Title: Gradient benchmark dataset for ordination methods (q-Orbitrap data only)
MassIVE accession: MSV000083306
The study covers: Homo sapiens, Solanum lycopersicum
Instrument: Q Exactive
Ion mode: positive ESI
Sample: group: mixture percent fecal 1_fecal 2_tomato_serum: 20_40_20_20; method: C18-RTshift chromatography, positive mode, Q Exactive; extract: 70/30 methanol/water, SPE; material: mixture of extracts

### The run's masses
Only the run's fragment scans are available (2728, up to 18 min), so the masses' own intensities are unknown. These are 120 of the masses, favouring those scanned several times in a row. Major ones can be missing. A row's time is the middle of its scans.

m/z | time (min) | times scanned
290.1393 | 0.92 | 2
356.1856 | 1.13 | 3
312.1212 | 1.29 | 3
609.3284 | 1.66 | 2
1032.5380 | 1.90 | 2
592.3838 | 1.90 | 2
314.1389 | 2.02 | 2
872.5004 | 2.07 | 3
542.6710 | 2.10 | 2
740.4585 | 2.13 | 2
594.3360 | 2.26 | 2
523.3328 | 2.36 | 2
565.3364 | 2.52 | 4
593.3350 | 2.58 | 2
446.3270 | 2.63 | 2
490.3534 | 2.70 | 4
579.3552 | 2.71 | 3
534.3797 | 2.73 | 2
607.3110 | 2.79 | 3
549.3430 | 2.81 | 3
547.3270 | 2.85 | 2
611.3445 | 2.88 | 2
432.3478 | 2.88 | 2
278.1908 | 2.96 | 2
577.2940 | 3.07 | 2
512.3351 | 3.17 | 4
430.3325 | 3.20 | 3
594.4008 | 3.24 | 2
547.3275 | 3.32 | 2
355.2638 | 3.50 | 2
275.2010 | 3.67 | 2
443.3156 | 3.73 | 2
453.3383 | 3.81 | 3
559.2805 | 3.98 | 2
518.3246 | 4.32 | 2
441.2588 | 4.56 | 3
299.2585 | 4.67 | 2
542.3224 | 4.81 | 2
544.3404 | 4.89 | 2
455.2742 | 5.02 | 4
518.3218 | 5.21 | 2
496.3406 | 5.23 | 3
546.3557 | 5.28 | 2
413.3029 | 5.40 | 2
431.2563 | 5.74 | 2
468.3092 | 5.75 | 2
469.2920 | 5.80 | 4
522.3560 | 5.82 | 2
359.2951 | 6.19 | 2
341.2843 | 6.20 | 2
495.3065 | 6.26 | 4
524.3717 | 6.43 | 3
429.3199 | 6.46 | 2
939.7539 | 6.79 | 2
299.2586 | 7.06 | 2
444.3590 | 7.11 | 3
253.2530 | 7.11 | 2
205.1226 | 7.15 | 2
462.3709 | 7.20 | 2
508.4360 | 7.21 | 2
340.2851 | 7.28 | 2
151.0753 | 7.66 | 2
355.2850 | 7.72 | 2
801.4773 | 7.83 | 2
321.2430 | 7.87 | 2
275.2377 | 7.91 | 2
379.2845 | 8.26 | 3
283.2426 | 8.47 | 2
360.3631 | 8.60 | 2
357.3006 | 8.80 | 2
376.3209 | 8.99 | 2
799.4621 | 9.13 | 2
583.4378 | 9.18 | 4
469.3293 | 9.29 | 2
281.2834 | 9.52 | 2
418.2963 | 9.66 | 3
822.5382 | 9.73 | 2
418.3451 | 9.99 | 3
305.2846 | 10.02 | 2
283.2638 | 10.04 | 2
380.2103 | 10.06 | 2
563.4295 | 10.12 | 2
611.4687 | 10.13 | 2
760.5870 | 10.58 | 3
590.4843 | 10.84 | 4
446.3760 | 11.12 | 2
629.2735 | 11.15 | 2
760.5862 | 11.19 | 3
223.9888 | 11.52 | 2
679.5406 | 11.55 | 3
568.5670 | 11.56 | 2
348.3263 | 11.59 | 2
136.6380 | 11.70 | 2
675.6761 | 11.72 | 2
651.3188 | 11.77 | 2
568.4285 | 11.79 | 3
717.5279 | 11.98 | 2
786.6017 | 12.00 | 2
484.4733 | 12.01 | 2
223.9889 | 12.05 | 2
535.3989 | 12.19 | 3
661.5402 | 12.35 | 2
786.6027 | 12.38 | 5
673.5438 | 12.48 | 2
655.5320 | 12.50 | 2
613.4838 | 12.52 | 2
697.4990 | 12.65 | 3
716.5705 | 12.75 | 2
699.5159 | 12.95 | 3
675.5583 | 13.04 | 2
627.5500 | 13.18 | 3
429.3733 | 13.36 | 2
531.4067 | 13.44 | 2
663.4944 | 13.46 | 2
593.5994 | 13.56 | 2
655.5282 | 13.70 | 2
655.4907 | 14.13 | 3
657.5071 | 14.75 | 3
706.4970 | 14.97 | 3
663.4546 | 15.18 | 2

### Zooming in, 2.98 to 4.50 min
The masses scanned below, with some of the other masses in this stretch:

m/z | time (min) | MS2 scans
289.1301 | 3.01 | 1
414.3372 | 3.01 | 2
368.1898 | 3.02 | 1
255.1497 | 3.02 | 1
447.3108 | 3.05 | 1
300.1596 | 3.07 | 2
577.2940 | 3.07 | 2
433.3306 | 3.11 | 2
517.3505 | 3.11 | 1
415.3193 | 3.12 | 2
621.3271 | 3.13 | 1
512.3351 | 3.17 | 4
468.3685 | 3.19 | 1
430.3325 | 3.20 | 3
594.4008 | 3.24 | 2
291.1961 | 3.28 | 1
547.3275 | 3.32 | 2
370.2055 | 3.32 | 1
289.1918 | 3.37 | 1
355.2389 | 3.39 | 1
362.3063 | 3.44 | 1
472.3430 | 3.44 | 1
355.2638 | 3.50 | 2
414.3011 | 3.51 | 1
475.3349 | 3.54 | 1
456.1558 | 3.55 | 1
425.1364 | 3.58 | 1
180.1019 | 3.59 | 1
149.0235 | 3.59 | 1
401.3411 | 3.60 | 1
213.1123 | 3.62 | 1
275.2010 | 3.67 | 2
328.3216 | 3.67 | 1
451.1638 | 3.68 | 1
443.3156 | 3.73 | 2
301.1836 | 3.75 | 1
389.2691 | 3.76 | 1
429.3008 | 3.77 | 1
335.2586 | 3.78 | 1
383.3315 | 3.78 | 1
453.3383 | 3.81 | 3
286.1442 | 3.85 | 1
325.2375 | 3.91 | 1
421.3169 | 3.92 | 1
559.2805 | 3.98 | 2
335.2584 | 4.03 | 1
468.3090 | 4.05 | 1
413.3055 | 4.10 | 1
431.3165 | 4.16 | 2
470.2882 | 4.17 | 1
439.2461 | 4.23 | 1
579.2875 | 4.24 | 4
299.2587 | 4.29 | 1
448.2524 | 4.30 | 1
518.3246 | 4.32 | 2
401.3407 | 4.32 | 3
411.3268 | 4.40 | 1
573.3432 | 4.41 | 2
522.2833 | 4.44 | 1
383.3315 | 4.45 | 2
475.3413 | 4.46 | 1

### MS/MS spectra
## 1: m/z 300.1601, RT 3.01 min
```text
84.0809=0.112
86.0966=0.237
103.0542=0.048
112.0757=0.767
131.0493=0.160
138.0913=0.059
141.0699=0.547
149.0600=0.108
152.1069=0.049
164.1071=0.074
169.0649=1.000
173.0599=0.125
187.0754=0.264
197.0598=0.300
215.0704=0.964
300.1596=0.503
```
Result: [M+H]+ of C18H21NO3; best candidate, uncertain: O=C(C=CC=CC=Cc1ccc(O)c(O)c1)N1CCCCC1. Confidence 0.55.
Chance of each structure for C18H21NO3 [M+H]+: O=C(C=CC=CC=Cc1ccc(O)c(O)c1)N1CCCCC1: 0.55; not listed: 0.45
Peak assignments: 84.0809: C5H10N+; 86.0966: C5H12N+; 103.0542: C8H7+; 112.0757: C6H10NO+; 131.0493: C9H7O+; 138.0913: C8H12NO+; 141.0699: C11H9+; 149.0600: C9H9O2+; 152.1069: C9H14NO+; 164.1071: C10H14NO+; 169.0649: C12H9O+; 173.0599: C11H9O2+; 187.0754: C12H11O2+; 197.0598: C13H9O2+; 215.0704: C13H11O3+ (C5H11N lost); 300.1596: precursor

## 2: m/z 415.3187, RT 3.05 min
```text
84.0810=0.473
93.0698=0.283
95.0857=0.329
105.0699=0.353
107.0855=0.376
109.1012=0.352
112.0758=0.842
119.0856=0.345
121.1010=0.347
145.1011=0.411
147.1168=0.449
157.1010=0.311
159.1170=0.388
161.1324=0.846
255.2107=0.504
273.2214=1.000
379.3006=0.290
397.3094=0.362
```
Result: Low-mass fragments fit 161.1324 C12H17+, 159.1170 C12H15+, 157.1010 C12H13+, 147.1168 C11H15+, 145.1011 C11H13+, 119.0856 C9H11+, 112.0758 C6H10NO+, 109.1012 C8H13+, 107.0855 C8H11+, 105.0699 C8H9+, 95.0857 C7H11+, 93.0698 C7H9+, 84.0810 C5H10N+. Commonly read as 84.0810 (lysine or pipecolate immonium), though other structures fit. Tentative formulas, best first: C22H43N2O5+ 0.09. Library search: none.

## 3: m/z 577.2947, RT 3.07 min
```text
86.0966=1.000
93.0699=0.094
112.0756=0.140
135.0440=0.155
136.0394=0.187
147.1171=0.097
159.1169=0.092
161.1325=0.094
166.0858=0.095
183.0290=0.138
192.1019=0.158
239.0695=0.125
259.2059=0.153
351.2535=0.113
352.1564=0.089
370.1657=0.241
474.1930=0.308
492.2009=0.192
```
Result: Ion C33H41N2O7+, likely [M+H]+ of C33H40N2O7; structure open. Confidence 0.72.
Peak assignments: 86.0966: C5H12N+; 93.0699: C7H9+; 112.0756: C6H10NO+; 135.0440: C8H7O2+; 136.0394: C7H6NO2+; 147.1171: C11H15+; 159.1169: C12H15+; 161.1325: C12H17+; 166.0858: C9H12NO2+; 183.0290: C8H7O5+; 192.1019: C11H14NO2+; 259.2059: C18H27O+; 351.2535: C21H35O4+; 370.1657: C21H24NO5+; 474.1930: C28H28NO6+; 492.2009: C28H30NO7+ (C5H11N lost)

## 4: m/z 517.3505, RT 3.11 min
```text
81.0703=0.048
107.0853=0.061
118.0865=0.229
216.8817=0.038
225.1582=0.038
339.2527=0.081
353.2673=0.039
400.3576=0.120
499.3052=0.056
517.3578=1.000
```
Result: Low-mass fragments fit 118.0865 C5H12NO2+, 107.0853 C8H11+, 81.0703 C6H9+. Formula: undetermined. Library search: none.

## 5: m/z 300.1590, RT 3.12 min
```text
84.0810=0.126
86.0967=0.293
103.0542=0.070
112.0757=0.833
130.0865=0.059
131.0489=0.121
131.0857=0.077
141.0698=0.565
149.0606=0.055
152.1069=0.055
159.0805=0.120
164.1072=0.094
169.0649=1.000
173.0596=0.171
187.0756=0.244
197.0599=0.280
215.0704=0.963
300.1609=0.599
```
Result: [M+H]+ of C18H21NO3; best candidate, uncertain: O=C(C=CC=CC=Cc1ccc(O)c(O)c1)N1CCCCC1. Confidence 0.54.
Chance of each structure for C18H21NO3 [M+H]+: O=C(C=CC=CC=Cc1ccc(O)c(O)c1)N1CCCCC1: 0.54; not listed: 0.46
Peak assignments: 84.0810: C5H10N+; 86.0967: C5H12N+; 103.0542: C8H7+; 112.0757: C6H10NO+; 130.0865: C6H12NO2+; 131.0489: C9H7O+; 131.0857: C10H11+; 141.0698: C11H9+; 149.0606: C9H9O2+; 152.1069: C9H14NO+; 159.0805: C11H11O+; 164.1072: C10H14NO+; 169.0649: C12H9O+; 173.0596: C11H9O2+; 187.0756: C12H11O2+; 197.0599: C13H9O2+; 215.0704: C13H11O3+ (C5H11N lost); 300.1609: precursor

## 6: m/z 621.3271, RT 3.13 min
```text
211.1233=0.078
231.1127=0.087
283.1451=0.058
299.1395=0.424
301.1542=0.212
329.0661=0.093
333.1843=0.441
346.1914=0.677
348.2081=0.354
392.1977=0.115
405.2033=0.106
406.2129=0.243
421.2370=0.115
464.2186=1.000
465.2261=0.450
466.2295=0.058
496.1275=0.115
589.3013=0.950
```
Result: Ion C34H45N4O7+, likely [M+H]+ of C34H44N4O7; structure open. Confidence 0.73.
Peak assignments: 211.1233: C14H15N2+; 231.1127: C13H15N2O2+; 283.1451: C17H19N2O2+; 299.1395: C17H19N2O3+; 301.1542: C17H21N2O3+; 346.1914: C22H24N3O+; 348.2081: C22H26N3O+; 392.1977: C23H26N3O3+; 405.2033: C21H29N2O6+; 406.2129: C24H28N3O3+; 421.2370: C27H33O4+; 464.2186: C26H30N3O5+; 589.3013: C33H41N4O6+ (CH4O lost)

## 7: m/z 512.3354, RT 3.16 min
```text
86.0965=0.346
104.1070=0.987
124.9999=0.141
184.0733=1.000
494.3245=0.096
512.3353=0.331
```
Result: A weak lead: LPC 16:0;O, C24H50NO8P, [M+H]+. Confidence 0.98.
Peak assignments: 86.0965: C5H12N+; 104.1070: C5H14NO+; 124.9999: C2H6O4P+; 184.0733: C5H15NO4P+; 494.3245: C24H49NO7P+ (H2O lost); 512.3353: precursor

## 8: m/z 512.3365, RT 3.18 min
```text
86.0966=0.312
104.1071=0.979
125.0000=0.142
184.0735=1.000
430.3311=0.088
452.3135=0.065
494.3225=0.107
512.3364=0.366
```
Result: A weak lead: LPC 16:0;O, C24H50NO8P, [M+H]+. Confidence 0.97.
Peak assignments: 86.0966: C5H12N+; 104.1071: C5H14NO+; 125.0000: C2H6O4P+; 184.0735: C5H15NO4P+; 452.3135: C22H47NO6P+ (C2H4O2 lost); 512.3364: precursor

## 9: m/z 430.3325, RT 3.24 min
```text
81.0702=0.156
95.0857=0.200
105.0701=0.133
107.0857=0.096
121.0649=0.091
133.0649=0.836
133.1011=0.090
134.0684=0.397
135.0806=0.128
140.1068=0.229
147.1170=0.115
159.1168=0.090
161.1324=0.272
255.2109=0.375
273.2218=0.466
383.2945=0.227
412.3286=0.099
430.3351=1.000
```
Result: Low-mass fragments fit 161.1324 C12H17+, 159.1168 C12H15+, 147.1170 C11H15+, 140.1068 C8H14NO+, 135.0806 C9H11O+, 121.0649 C8H9O+, 107.0857 C8H11+, 105.0701 C8H9+, 95.0857 C7H11+, 81.0702 C6H9+. Formula: undetermined. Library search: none.

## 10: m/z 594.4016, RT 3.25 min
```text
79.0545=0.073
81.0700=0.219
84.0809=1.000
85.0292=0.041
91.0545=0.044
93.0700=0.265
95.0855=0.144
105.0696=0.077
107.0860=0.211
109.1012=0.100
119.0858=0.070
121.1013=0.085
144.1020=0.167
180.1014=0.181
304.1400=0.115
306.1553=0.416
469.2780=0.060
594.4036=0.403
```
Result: Ion C33H56NO8+, likely [M+H]+ of C33H55NO8; structure open. This scan alone may not settle the call. Confidence 0.72.
Peak assignments: 79.0545: C6H7+; 81.0700: C6H9+; 84.0809: C5H10N+; 85.0292: C4H5O2+; 91.0545: C7H7+; 93.0700: C7H9+; 95.0855: C7H11+; 105.0696: C8H9+; 107.0860: C8H11+; 109.1012: C8H13+; 119.0858: C9H11+; 144.1020: C7H14NO2+; 180.1014: C10H14NO2+; 304.1400: C13H22NO7+; 306.1553: C13H24NO7+; 594.4036: precursor

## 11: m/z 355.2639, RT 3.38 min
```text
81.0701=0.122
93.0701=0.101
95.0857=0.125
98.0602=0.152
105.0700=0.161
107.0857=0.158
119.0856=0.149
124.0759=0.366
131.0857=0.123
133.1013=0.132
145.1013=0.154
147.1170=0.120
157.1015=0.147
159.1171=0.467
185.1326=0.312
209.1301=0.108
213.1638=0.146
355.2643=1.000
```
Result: Ion C24H35O2+, likely [M+H-2H2O]+ of C24H38O4; structure open. Confidence 0.71. Likely class: Steroids and steroid derivatives.
Chance of each structure for C24H38O4 [M+H-2H2O]+: Apocholic acid, CC(CCC(=O)O)C1CCC2=C3CCC4CC(O)CCC4(C)C3CC(O)C21C: 0.10; 7alpha,12alpha-Dihydroxy-5beta-chol-3-en-24-oic Acid, CC(CCC(=O)O)C1CCC2C3C(O)CC4C=CCCC4(C)C3CC(O)C12C: 0.07; 7alpha-hydroxy-3-oxo-5beta-cholan-24-oate, CC(CCC(=O)O)C1CCC2C3C(O)CC4CC(=O)CCC4(C)C3CCC12C: 0.05; not listed: 0.78
Peak assignments: 81.0701: C6H9+; 93.0701: C7H9+; 95.0857: C7H11+; 105.0700: C8H9+; 107.0857: C8H11+; 119.0856: C9H11+; 131.0857: C10H11+; 145.1013: C11H13+; 147.1170: C11H15+; 157.1015: C12H13+; 159.1171: C12H15+; 185.1326: C14H17+; 213.1638: C16H21+; 355.2643: precursor

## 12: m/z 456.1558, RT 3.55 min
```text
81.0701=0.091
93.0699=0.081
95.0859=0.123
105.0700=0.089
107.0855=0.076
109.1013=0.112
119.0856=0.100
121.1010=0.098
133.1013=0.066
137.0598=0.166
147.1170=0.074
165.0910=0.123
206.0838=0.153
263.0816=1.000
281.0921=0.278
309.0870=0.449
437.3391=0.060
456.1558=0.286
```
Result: Tentative composition C26H22N3O5+. Confidence 0.54.
Peak assignments: 81.0701: C6H9+; 93.0699: C7H9+; 95.0859: C7H11+; 105.0700: C8H9+; 107.0855: C8H11+; 109.1013: C8H13+; 119.0856: C9H11+; 137.0598: C8H9O2+; 165.0910: C10H13O2+; 206.0838: C14H10N2+•; 263.0816: C16H11N2O2+; 281.0921: C16H13N2O3+; 309.0870: C17H13N2O4+; 456.1558: precursor

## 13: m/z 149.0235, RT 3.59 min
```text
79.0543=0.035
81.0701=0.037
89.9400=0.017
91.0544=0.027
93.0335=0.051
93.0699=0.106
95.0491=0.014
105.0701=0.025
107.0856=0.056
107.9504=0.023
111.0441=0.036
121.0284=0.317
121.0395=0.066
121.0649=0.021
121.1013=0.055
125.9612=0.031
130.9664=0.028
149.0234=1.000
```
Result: Composition C8H5O3+; not identified further.

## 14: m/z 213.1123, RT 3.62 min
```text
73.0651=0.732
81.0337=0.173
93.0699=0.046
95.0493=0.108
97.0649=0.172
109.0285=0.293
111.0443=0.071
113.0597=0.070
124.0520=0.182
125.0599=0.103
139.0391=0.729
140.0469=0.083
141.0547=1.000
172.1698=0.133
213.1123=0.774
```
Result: Ion C11H17O4+, likely [M+H]+ of C11H16O4; structure open. Confidence 0.84.
Peak assignments: 73.0651: C4H9O+; 81.0337: C5H5O+; 93.0699: C7H9+; 95.0493: C6H7O+; 97.0649: C6H9O+; 109.0285: C6H5O2+; 111.0443: C6H7O2+; 113.0597: C6H9O2+; 124.0520: C7H8O2+•; 125.0599: C7H9O2+ (C4H8O2 lost); 139.0391: C7H7O3+ (C4H10O lost); 141.0547: C7H9O3+ (C4H8O lost); 213.1123: precursor

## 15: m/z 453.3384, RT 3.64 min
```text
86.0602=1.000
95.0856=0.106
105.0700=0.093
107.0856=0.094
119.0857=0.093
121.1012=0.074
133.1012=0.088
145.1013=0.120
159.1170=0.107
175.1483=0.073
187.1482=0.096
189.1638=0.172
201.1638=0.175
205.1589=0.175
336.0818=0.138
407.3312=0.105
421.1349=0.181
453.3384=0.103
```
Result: Composition C30H45O3+; not identified further. Much of the strong signal is not assigned to this ion.

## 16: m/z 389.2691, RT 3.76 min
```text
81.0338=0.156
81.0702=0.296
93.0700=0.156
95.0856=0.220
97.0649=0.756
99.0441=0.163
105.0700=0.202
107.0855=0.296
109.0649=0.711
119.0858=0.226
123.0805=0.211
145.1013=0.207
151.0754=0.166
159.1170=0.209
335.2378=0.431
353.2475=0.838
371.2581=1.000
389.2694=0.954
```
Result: Tentatively 12beta-Hydroxy-3-oxochol-4-en-24-oic Acid, CC(CCC(=O)O)C1CCC2C3CCC4=CC(=O)CCC4(C)C3CC(O)C12C or a related isomer (C24H36O4, [M+H]+). Confidence 0.51. Likely class: Steroids and steroid derivatives.
Chance of each structure for C24H36O4 [M+H]+: 12beta-Hydroxy-3-oxochol-4-en-24-oic Acid, CC(CCC(=O)O)C1CCC2C3CCC4=CC(=O)CCC4(C)C3CC(O)C12C: 0.34; 7alpha-hydroxy-3-oxochol-4-en-24-oate, CC(CCC(=O)O)C1CCC2C3C(O)CC4=CC(=O)CCC4(C)C3CCC12C: 0.09; CC(CCC(=O)O)C1CCC2C3CCC4=CC(=O)CCC4(C)C3(O)CCC12C: 0.06; 6beta-Hydroxy-3-oxochol-4-en-24-oic Acid, CC(CCC(=O)O)C1CCC2C3CC(O)C4=CC(=O)CCC4(C)C3CCC12C: 0.06; not listed: 0.45
Peak assignments: 81.0338: C5H5O+; 81.0702: C6H9+; 93.0700: C7H9+; 95.0856: C7H11+; 97.0649: C6H9O+; 99.0441: C5H7O2+; 105.0700: C8H9+; 107.0855: C8H11+; 109.0649: C7H9O+; 119.0858: C9H11+; 123.0805: C8H11O+; 145.1013: C11H13+; 151.0754: C9H11O2+; 159.1170: C12H15+; 335.2378: C24H31O+ (3 H2O lost); 353.2475: C24H33O2+ (2 H2O lost); 371.2581: C24H35O3+ (H2O lost); 389.2694: precursor

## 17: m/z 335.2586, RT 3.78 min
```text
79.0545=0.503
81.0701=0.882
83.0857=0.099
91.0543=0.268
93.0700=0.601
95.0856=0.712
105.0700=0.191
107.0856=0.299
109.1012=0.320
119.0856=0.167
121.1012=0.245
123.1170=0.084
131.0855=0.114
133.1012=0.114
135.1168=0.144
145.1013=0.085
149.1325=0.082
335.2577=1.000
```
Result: A weak lead: MG 18:3, C21H36O4, [M+H-H2O]+. Confidence 0.69.
Peak assignments: 79.0545: C6H7+; 81.0701: C6H9+; 83.0857: C6H11+; 91.0543: C7H7+; 93.0700: C7H9+; 95.0856: C7H11+; 105.0700: C8H9+; 107.0856: C8H11+; 109.1012: C8H13+; 119.0856: C9H11+; 123.1170: C9H15+; 131.0855: C10H11+; 145.1013: C11H13+; 149.1325: C11H17+; 335.2577: precursor

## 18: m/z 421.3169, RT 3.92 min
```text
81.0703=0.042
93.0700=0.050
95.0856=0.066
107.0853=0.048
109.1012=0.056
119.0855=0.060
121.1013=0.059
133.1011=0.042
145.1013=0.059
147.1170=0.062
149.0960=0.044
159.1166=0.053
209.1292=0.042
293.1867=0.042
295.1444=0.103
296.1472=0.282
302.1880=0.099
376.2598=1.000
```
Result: Losses from the precursor: C2H7N to 376.2598. Low-mass fragments fit 159.1166 C12H15+, 147.1170 C11H15+, 145.1013 C11H13+, 119.0855 C9H11+, 109.1012 C8H13+, 95.0856 C7H11+. Formula: undetermined. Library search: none.

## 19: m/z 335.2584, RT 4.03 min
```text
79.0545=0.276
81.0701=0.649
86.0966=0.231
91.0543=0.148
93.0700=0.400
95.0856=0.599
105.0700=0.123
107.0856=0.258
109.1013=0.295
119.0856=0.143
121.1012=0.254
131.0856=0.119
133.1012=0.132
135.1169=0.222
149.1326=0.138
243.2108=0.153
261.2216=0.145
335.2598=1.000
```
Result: Low-mass fragments fit 149.1326 C11H17+, 131.0856 C10H11+, 119.0856 C9H11+, 109.1013 C8H13+, 107.0856 C8H11+, 105.0700 C8H9+, 95.0856 C7H11+, 93.0700 C7H9+, 91.0543 C7H7+, 86.0966 C5H12N+, 81.0701 C6H9+, 79.0545 C6H7+. Commonly read as 91.0543 (benzyl or tropylium), 86.0966 (leucine or isoleucine immonium), though other structures fit. Formula: undetermined. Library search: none.

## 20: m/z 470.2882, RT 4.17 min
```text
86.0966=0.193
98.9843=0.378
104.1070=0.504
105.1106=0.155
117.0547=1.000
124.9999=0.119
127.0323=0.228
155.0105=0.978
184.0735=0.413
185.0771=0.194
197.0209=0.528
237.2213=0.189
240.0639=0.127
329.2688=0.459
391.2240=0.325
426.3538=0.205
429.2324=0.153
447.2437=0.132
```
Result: Tentative composition C21H45NO8P+. Confidence 0.54.
Peak assignments: 86.0966: C5H12N+; 98.9843: H4O4P+; 104.1070: C5H14NO+; 117.0547: C5H9O3+; 124.9999: C2H6O4P+; 155.0105: C3H8O5P+; 184.0735: C5H15NO4P+; 197.0209: C5H10O6P+; 237.2213: C16H29O+; 240.0639: C7H15NO6P+; 329.2688: C19H37O4+; 391.2240: C19H36O6P+

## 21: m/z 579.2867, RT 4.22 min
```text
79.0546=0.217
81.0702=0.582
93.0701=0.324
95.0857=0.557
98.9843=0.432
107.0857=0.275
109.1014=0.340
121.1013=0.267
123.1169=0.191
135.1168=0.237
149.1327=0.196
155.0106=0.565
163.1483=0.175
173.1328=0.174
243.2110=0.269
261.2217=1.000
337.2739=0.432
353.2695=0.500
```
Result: Low-mass fragments fit 173.1328 C13H17+, 163.1483 C12H19+, 149.1327 C11H17+, 123.1169 C9H15+, 109.1014 C8H13+, 107.0857 C8H11+, 95.0857 C7H11+, 93.0701 C7H9+, 81.0702 C6H9+, 79.0546 C6H7+. Tentative formulas, best first: C27H49O9P2+ 0.20. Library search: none.

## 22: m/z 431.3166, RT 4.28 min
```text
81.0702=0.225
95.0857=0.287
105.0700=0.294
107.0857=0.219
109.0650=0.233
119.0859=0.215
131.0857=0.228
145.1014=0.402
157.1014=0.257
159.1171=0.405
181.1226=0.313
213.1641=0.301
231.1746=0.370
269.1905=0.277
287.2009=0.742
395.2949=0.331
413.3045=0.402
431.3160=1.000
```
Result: Losses from the precursor: 2 H2O to 395.2949. Low-mass fragments fit 159.1171 C12H15+, 157.1014 C12H13+, 145.1014 C11H13+, 131.0857 C10H11+, 119.0859 C9H11+, 109.0650 C7H9O+, 107.0857 C8H11+, 105.0700 C8H9+, 95.0857 C7H11+, 81.0702 C6H9+. Formula: undetermined. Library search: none.

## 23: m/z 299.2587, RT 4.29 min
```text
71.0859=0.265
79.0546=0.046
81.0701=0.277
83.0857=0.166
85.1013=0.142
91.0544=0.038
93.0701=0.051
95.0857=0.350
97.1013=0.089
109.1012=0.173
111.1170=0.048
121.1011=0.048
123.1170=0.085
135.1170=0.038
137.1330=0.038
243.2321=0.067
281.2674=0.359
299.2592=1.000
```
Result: Composition C18H35O3+; not identified further. Confidence 0.99. Likely class: Glycerolipids.
Peak assignments: 71.0859: C5H11+; 79.0546: C6H7+; 81.0701: C6H9+; 83.0857: C6H11+; 85.1013: C6H13+; 91.0544: C7H7+; 93.0701: C7H9+; 95.0857: C7H11+; 97.1013: C7H13+; 109.1012: C8H13+; 111.1170: C8H15+; 123.1170: C9H15+; 137.1330: C10H17+; 243.2321: C15H31O2+ (C3H4O lost); 299.2592: precursor

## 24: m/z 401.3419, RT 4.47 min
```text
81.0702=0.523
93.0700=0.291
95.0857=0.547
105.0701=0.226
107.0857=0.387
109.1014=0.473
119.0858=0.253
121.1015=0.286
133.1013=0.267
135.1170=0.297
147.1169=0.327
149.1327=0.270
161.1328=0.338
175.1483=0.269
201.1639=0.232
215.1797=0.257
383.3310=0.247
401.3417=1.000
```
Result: Losses from the precursor: H2O to 383.3310. Low-mass fragments fit 161.1328 C12H17+, 149.1327 C11H17+, 147.1169 C11H15+, 119.0858 C9H11+, 109.1014 C8H13+, 107.0857 C8H11+, 105.0701 C8H9+, 95.0857 C7H11+, 93.0700 C7H9+, 81.0702 C6H9+. Formula: undetermined. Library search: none.

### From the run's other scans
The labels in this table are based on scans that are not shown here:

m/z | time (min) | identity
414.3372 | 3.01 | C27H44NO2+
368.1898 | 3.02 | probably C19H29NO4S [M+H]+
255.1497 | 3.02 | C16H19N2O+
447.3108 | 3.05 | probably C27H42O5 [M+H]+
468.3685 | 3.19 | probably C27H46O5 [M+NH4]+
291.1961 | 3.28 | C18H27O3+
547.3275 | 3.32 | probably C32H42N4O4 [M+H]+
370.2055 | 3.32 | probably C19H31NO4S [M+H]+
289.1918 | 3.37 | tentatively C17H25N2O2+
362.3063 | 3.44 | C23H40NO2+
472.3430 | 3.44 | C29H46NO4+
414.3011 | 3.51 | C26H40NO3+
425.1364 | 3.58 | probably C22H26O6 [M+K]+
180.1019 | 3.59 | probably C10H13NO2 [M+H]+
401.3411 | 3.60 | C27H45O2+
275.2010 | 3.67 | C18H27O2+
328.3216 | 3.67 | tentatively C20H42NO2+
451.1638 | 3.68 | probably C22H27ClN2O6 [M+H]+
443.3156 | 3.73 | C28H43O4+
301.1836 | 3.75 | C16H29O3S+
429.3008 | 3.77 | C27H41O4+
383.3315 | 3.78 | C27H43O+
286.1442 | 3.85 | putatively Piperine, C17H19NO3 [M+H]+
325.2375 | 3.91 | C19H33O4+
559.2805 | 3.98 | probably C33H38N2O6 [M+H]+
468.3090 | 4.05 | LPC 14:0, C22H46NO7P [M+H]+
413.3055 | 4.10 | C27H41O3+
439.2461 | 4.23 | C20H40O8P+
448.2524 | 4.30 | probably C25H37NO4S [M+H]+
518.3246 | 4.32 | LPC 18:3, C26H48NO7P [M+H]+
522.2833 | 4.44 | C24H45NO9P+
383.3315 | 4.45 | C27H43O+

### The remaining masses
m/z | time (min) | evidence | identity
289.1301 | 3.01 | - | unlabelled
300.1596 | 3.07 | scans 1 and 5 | tentatively O=C(C=CC=CC=Cc1ccc(O)c(O)c1)N1CCCCC1, C18H21NO3 [M+H]+
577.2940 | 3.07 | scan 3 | probably C33H40N2O7 [M+H]+
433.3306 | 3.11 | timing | probably [M+H-H2O]+ of the molecule that gives 468.3685 (C27H46O5)
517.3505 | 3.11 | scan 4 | unlabelled
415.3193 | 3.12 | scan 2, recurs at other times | unlabelled (perhaps background, or a peak's tail)
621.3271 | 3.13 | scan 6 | probably C34H44N4O7 [M+H]+
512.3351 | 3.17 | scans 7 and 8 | tentatively LPC 16:0;O, C24H50NO8P [M+H]+
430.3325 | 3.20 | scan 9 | unlabelled
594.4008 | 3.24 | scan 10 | probably C33H55NO8 [M+H]+
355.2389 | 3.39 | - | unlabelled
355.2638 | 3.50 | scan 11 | probably C24H38O4 [M+H-2H2O]+
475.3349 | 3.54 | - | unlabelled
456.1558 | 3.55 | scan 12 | tentatively C26H22N3O5+
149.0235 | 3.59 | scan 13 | probably C8H5O3+
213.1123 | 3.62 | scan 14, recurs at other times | probably C11H16O4 [M+H]+ (perhaps background, or a peak's tail)
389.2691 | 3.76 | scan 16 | tentatively 12beta-Hydroxy-3-oxochol-4-en-24-oic Acid or an isomer, C24H36O4 [M+H]+
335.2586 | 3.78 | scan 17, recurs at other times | tentatively MG 18:3, C21H36O4 [M+H-H2O]+ (perhaps background, or a peak's tail)
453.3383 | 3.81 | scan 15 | probably C30H45O3+ (the spectrum may be mixed)
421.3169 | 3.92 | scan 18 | unlabelled
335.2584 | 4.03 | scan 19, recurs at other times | unlabelled (perhaps background, or a peak's tail)
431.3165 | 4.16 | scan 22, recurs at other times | unlabelled (perhaps background, or a peak's tail)
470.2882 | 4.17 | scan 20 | tentatively C21H45NO8P+
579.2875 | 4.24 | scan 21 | unlabelled
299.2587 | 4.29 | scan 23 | C18H35O3+
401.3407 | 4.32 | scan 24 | unlabelled
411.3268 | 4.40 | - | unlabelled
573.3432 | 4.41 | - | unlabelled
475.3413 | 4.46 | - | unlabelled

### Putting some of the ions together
- At 3.19 min, 2 masses probably come from one molecule, C27H46O5: 468.3685 [M+NH4]+ and 433.3306 [M+H-H2O]+.